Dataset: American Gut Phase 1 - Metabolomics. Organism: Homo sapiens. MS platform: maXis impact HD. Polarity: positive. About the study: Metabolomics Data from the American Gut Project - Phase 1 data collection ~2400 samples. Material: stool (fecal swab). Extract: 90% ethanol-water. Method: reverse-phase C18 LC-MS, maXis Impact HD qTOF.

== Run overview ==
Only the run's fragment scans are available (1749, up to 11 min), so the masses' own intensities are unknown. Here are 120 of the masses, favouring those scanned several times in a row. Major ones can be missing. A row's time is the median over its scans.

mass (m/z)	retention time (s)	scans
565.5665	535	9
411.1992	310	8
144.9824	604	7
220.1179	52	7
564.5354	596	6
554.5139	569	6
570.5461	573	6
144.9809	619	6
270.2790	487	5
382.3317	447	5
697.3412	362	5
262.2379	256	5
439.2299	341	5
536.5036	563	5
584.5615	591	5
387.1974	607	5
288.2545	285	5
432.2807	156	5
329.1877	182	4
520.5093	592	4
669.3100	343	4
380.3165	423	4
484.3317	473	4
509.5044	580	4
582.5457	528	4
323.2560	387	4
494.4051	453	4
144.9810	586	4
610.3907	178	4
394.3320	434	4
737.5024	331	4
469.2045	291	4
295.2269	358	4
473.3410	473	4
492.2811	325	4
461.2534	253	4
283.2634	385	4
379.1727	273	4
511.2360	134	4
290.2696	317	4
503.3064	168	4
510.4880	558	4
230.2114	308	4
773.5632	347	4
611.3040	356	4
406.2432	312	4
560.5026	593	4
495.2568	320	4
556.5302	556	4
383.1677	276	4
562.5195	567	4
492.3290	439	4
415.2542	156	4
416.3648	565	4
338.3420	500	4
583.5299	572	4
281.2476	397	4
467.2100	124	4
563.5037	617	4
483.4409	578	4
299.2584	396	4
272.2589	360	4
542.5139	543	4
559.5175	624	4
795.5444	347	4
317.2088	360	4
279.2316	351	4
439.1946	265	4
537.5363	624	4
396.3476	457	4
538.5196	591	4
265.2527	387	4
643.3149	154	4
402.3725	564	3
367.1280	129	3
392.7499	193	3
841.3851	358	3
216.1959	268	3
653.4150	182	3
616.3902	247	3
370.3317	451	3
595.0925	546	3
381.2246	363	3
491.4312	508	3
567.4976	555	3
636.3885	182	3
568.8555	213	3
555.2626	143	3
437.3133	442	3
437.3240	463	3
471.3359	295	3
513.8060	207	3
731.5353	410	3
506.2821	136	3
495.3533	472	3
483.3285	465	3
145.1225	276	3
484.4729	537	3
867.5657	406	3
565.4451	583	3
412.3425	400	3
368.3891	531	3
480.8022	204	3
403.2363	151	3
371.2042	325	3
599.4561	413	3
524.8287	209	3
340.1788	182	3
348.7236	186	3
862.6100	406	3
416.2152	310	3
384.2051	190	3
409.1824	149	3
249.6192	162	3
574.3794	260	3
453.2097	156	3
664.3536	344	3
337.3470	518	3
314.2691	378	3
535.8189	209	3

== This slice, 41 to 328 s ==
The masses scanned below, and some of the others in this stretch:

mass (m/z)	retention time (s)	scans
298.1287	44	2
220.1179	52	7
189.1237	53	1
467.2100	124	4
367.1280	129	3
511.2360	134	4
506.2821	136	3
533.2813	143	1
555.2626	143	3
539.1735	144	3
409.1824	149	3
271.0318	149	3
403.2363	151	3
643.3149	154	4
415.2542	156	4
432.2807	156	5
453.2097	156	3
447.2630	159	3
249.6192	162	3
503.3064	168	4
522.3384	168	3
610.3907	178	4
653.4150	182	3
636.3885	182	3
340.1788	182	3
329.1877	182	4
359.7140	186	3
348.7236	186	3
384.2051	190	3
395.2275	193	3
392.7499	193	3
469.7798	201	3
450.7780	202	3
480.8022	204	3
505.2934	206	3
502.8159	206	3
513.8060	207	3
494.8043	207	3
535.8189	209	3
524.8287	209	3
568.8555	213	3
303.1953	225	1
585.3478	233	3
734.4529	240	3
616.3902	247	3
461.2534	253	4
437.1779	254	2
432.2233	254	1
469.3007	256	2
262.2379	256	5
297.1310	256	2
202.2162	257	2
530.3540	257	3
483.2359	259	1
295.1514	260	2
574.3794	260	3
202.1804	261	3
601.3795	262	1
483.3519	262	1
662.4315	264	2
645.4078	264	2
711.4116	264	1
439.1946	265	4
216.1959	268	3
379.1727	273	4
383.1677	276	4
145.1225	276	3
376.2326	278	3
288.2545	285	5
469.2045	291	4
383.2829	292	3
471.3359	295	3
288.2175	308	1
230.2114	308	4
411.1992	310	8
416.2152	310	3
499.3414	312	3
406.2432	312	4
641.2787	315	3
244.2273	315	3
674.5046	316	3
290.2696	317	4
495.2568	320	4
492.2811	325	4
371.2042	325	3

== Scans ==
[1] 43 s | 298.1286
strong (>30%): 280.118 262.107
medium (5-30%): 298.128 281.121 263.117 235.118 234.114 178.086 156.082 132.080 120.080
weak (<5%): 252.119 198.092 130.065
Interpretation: Likely formula C14H19NO6 ([M+H]+, ion C14H20NO6+). Likely class: Carboxylic acids and derivatives.
Peak formulas, by exact mass: 120.080 = C8H10N+; 130.065 = C9H8N+; 132.080 = C9H10N+; 178.086 = C10H12NO2+; 198.092 = C13H12NO+; 262.107 = C14H16NO4+ (loss of 2 H2O); 280.118 = C14H18NO5+ (loss of H2O); 298.128 = C14H20NO6+ (precursor)
Chance of each structure for C14H19NO6 [M+H]+: O=C(O)C(Cc1ccccc1)NCC1(O)OCC(O)C1O: 0.22; O=C(O)C(Cc1ccccc1)NCC(=O)C(O)C(O)CO: 0.10; something else: 0.68

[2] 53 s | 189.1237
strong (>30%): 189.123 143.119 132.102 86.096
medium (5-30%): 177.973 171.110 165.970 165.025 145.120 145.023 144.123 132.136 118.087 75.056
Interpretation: Likely formula C8H16N2O3 ([M+H]+, ion C8H17N2O3+). Likely class: Carboxylic acids and derivatives.
Peak formulas, by exact mass: 75.056 = C2H7N2O+; 86.096 = C5H12N+; 118.087 = C5H12NO2+ (loss of C3H5NO); 132.102 = C6H14NO2+ (loss of C2H3NO); 143.119 = C7H15N2O+ (loss of CH2O2); 189.123 = C8H17N2O3+ (precursor)
Chance of each structure for C8H16N2O3 [M+H]+: Gly-Ile, CCC(C)C(NC(=O)CN)C(=O)O: 0.17; something else: 0.83

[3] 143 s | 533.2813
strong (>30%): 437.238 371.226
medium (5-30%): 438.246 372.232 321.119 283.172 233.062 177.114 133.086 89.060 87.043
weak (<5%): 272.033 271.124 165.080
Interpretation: Ion formula probably C22H45O14+. This ion alone may not settle the call.

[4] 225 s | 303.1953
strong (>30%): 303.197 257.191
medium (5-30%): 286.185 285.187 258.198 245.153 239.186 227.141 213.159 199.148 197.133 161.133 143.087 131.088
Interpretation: Ion formula C19H27O3+; adduct and structure open.
Peak formulas, by exact mass: 161.133 = C12H17+; 197.133 = C15H17+; 199.148 = C15H19+; 245.153 = C16H21O2+ (loss of C3H6O); 257.191 = C18H25O+ (loss of CH2O2); 258.198 = C18H26O+•; 303.197 = C19H27O3+ (precursor)

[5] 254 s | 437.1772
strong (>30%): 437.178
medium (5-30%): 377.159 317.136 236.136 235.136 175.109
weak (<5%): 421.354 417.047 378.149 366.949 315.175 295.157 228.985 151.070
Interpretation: Ion formula probably C20H30NaO9+. This scan alone may not settle the call.

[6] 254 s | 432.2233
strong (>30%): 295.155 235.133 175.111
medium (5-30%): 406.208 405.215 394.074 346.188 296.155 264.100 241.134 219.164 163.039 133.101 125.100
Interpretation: Ion formula probably C20H34NO9+.
Peak formulas, by exact mass: 133.101 = C10H13+; 163.039 = C9H7O3+; 235.133 = C14H19O3+; 295.155 = C16H23O5+; 406.208 = C18H32NO9+ (loss of C2H2)

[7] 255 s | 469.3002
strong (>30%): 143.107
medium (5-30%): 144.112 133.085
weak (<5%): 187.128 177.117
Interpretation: Ion formula C22H45O10+; adduct and structure open. This scan alone may not settle the call.
Peak formulas, by exact mass: 133.085 = C6H13O3+; 143.107 = C8H15O2+

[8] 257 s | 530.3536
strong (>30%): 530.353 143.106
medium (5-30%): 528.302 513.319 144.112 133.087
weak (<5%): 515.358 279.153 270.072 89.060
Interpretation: Ion formula probably C24H52NO11+.
Peak formulas, by exact mass: 89.060 = C4H9O2+; 133.087 = C6H13O3+; 143.106 = C8H15O2+; 530.353 = C24H52NO11+ (precursor)

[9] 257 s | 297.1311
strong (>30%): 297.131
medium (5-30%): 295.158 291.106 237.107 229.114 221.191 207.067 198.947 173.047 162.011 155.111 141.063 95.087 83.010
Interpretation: Ion formula C13H22NaO6+; adduct and structure open. This scan alone may not settle the call.

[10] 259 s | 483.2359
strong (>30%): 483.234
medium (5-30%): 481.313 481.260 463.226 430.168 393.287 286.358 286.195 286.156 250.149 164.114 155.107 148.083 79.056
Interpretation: Ion formula probably C26H36NaO7+. This ion alone may not settle the call.

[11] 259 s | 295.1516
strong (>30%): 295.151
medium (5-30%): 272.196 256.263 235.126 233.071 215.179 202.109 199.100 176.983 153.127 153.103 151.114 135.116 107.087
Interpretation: Ion formula probably C14H24NaO5+. This scan alone may not settle the call.

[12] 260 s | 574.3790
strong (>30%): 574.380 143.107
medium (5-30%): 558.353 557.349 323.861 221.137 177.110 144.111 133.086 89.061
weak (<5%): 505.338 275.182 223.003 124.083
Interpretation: Ion formula C26H56NO12+; adduct and structure open. This scan alone may not settle the call.
Peak formulas, by exact mass: 89.061 = C4H9O2+; 133.086 = C6H13O3+; 143.107 = C8H15O2+; 574.380 = C26H56NO12+ (precursor)

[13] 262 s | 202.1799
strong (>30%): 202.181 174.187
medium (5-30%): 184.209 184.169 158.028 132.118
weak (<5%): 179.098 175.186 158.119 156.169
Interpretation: Ion formula C11H24NO2+; adduct and structure open. This scan alone may not settle the call.

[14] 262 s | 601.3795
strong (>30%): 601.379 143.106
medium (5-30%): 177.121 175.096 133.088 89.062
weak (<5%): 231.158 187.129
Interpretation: Ion formula probably C28H57O13+.
Peak formulas, by exact mass: 143.106 = C8H15O2+; 175.096 = C8H15O4+; 231.158 = C12H23O4+; 601.379 = C28H57O13+ (precursor)

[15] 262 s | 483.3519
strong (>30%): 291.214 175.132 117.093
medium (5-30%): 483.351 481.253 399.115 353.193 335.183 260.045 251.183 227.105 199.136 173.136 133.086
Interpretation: Ion formula C24H51O9+; adduct and structure open. This scan alone may not settle the call. Some main peaks are unassigned, so the spectrum may be mixed.

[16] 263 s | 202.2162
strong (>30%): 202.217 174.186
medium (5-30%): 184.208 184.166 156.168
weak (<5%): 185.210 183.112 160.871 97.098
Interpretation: Likely formula C12H27NO ([M+H]+, ion C12H28NO+). This scan alone may not settle the call.
Peak formulas, by exact mass: 174.186 = C10H24NO+ (loss of C2H4); 202.217 = C12H28NO+ (precursor)
Chance of each structure for C12H27NO [M+H]+: 1-(nonylamino)propan-2-ol, CCCCCCCCCNCC(C)O: 0.27; something else: 0.73

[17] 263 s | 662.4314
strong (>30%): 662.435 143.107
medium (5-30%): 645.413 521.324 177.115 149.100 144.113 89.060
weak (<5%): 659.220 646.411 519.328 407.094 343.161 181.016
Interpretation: Ion formula C30H64NO14+; adduct and structure open. This scan alone may not settle the call.
Peak formulas, by exact mass: 89.060 = C4H9O2+; 143.107 = C8H15O2+; 343.161 = C13H27O10+; 662.435 = C30H64NO14+ (precursor)

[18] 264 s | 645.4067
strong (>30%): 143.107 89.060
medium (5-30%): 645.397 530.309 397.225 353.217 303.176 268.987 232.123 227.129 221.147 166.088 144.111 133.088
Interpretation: Ion formula C30H61O14+; adduct and structure open. This scan alone may not settle the call.
Peak formulas, by exact mass: 89.060 = C4H9O2+; 143.107 = C8H15O2+; 353.217 = C16H33O8+

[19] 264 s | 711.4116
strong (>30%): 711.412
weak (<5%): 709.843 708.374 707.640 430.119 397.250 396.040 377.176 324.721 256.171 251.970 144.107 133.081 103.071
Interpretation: Ion formula probably C32H64NaO15+. This ion alone may not settle the call.

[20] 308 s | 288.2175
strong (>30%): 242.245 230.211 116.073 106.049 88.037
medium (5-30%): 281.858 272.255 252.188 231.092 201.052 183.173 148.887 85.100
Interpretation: Ion formula probably C15H30NO4+.

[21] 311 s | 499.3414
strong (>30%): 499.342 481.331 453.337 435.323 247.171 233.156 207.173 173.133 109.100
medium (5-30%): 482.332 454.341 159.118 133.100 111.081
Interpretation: Likely formula C31H46O5 ([M+H]+, ion C31H47O5+). Likely class: Prenol lipids. This scan alone may not settle the call.
Peak formulas, by exact mass: 109.100 = C8H13+; 111.081 = C7H11O+; 159.118 = C12H15+; 173.133 = C13H17+; 453.337 = C30H45O3+ (loss of CH2O2); 481.331 = C31H45O4+ (loss of H2O); 499.342 = C31H47O5+ (precursor)

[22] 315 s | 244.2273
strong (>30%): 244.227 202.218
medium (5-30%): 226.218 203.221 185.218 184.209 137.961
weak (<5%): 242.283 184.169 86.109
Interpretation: Ion formula C14H30NO2+; adduct and structure open. This scan alone may not settle the call.

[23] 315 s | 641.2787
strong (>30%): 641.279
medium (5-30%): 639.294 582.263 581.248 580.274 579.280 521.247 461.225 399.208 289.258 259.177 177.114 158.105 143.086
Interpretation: Ion formula probably C29H46NaO14+. This scan alone may not settle the call.

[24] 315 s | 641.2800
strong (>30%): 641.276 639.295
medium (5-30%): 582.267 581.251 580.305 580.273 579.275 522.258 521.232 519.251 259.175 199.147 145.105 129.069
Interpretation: Ion formula probably C29H46NaO14+. This scan alone may not settle the call.

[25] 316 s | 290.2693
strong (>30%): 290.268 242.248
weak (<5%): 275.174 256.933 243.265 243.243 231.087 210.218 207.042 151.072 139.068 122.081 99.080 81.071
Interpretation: Ion formula probably C16H36NO3+.
Peak formulas, by exact mass: 81.071 = C6H9+; 99.080 = C6H11O+; 122.081 = C4H12NO3+; 242.248 = C15H32NO+ (loss of CH4O2); 290.268 = C16H36NO3+ (precursor)

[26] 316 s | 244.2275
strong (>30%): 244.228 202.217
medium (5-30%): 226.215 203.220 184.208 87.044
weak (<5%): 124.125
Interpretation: Ion formula C14H30NO2+; adduct and structure open. This scan alone may not settle the call.
Peak formulas, by exact mass: 87.044 = C4H7O2+; 202.217 = C12H28NO+ (loss of C2H2O); 244.228 = C14H30NO2+ (precursor)

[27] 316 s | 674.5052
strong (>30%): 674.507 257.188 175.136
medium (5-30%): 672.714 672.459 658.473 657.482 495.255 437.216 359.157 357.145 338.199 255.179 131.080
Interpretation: Ion formula probably C33H72NO12+. This scan alone may not settle the call.

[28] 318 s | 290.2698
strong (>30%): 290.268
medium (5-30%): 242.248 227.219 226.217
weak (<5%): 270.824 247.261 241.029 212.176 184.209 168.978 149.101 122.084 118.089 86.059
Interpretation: Ion formula probably C16H36NO3+.
Peak formulas, by exact mass: 86.059 = C4H8NO+; 226.217 = C14H28NO+; 242.248 = C15H32NO+ (loss of CH4O2); 290.268 = C16H36NO3+ (precursor)

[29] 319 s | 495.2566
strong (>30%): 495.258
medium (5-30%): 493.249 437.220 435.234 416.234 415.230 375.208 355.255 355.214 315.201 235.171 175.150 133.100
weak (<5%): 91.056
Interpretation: Ion formula probably C24H40NaO9+. This scan alone may not settle the call.

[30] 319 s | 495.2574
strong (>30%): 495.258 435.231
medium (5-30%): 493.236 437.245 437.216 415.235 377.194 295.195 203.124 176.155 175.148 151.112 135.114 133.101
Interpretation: Ion formula probably C24H40NaO9+. This scan alone may not settle the call.

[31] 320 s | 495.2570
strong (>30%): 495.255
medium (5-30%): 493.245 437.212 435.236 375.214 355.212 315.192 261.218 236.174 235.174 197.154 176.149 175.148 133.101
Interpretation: Ion formula probably C24H40NaO9+.

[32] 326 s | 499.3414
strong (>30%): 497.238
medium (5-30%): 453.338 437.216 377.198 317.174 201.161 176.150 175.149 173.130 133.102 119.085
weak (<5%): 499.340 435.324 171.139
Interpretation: Ion formula probably C31H47O5+. Some main peaks are unassigned, so the spectrum may be mixed.

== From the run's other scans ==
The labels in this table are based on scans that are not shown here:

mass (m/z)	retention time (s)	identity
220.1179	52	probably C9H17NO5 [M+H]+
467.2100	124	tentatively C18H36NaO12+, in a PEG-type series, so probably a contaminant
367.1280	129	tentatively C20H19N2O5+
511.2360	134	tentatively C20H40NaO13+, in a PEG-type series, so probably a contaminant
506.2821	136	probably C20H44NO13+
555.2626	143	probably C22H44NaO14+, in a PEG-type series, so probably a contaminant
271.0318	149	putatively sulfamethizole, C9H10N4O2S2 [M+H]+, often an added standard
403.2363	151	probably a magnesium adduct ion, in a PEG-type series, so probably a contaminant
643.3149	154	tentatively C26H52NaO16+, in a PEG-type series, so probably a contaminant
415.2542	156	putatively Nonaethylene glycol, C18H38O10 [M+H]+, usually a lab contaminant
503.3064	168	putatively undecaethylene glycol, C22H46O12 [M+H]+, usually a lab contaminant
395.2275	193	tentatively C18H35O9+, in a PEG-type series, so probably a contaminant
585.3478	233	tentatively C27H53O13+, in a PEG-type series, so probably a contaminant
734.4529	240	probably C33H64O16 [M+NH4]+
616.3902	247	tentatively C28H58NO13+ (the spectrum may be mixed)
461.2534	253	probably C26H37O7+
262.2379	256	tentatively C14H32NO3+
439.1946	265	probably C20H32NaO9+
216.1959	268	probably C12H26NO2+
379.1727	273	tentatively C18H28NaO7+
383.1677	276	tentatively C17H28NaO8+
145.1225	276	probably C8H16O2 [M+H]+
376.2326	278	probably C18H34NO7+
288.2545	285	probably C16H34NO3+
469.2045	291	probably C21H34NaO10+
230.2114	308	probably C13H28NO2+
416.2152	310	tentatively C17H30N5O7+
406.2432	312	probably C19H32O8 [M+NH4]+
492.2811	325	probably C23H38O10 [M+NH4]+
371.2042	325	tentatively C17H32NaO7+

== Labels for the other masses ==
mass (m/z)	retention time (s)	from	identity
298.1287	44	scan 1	probably C14H19NO6 [M+H]+
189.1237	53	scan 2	probably C8H16N2O3 [M+H]+
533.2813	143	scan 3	tentatively C22H45O14+
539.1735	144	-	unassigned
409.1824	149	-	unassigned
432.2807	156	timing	probably [M+NH4]+ of the molecule that gives 415.2542 (putatively Nonaethylene glycol), usually a lab contaminant
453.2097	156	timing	probably [M+K]+ of the molecule that gives 415.2542 (putatively Nonaethylene glycol), usually a lab contaminant
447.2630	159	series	likely an ethoxylated polymer, in a series with steps of C2H4O
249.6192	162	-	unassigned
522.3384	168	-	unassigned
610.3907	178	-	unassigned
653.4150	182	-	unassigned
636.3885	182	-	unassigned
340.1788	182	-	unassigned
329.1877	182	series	likely an ethoxylated polymer, in a series with steps of C2H4O
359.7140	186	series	likely an ethoxylated polymer, in a series with steps of C2H4O
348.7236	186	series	likely an ethoxylated polymer, in a series with steps of C2H4O
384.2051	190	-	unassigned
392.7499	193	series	likely an ethoxylated polymer, in a series with steps of C2H4O
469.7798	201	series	likely an ethoxylated polymer, in a series with steps of C2H4O
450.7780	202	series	likely an ethoxylated polymer, in a series with steps of C2H4O
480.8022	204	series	likely an ethoxylated polymer, in a series with steps of C2H4O
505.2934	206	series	likely an ethoxylated polymer, in a series with steps of C2H4O
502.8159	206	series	likely an ethoxylated polymer, in a series with steps of C2H4O
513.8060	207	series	likely an ethoxylated polymer, in a series with steps of C2H4O
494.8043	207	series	likely an ethoxylated polymer, in a series with steps of C2H4O
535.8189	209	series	likely an ethoxylated polymer, in a series with steps of C2H4O
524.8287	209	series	likely an ethoxylated polymer, in a series with steps of C2H4O
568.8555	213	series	likely an ethoxylated polymer, in a series with steps of C2H4O
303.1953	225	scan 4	C19H27O3+
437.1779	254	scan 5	tentatively C20H30NaO9+
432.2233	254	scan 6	tentatively C20H34NO9+
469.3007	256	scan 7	probably C22H45O10+
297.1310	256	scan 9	probably C13H22NaO6+
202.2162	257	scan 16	probably C12H27NO [M+H]+
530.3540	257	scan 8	tentatively C24H52NO11+
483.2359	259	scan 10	tentatively C26H36NaO7+
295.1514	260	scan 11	tentatively C14H24NaO5+
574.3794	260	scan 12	probably C26H56NO12+
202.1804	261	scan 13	probably C11H24NO2+
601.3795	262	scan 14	tentatively C28H57O13+
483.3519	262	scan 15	probably C24H51O9+ (the spectrum may be mixed)
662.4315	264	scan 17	probably C30H64NO14+
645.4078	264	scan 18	probably C30H61O14+
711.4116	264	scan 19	tentatively C32H64NaO15+
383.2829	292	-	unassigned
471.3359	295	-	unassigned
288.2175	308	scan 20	tentatively C15H30NO4+
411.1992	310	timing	probably [M+Na]+ of the molecule that gives 406.2432 (C19H32O8)
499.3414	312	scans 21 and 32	probably C31H46O5 [M+H]+
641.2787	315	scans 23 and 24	tentatively C29H46NaO14+
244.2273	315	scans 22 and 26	probably C14H30NO2+
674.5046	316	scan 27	tentatively C33H72NO12+
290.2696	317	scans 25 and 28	tentatively C16H36NO3+
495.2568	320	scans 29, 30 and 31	tentatively C24H40NaO9+

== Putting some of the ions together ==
- At 156 s, 3 masses probably come from one molecule, putatively Nonaethylene glycol (C18H38O10), usually a lab contaminant: 415.2542 [M+H]+, 432.2807 [M+NH4]+ and 453.2097 [M+K]+.
- At 312 s, 2 masses probably come from one molecule, C19H32O8: 406.2432 [M+NH4]+ and 411.1992 [M+Na]+.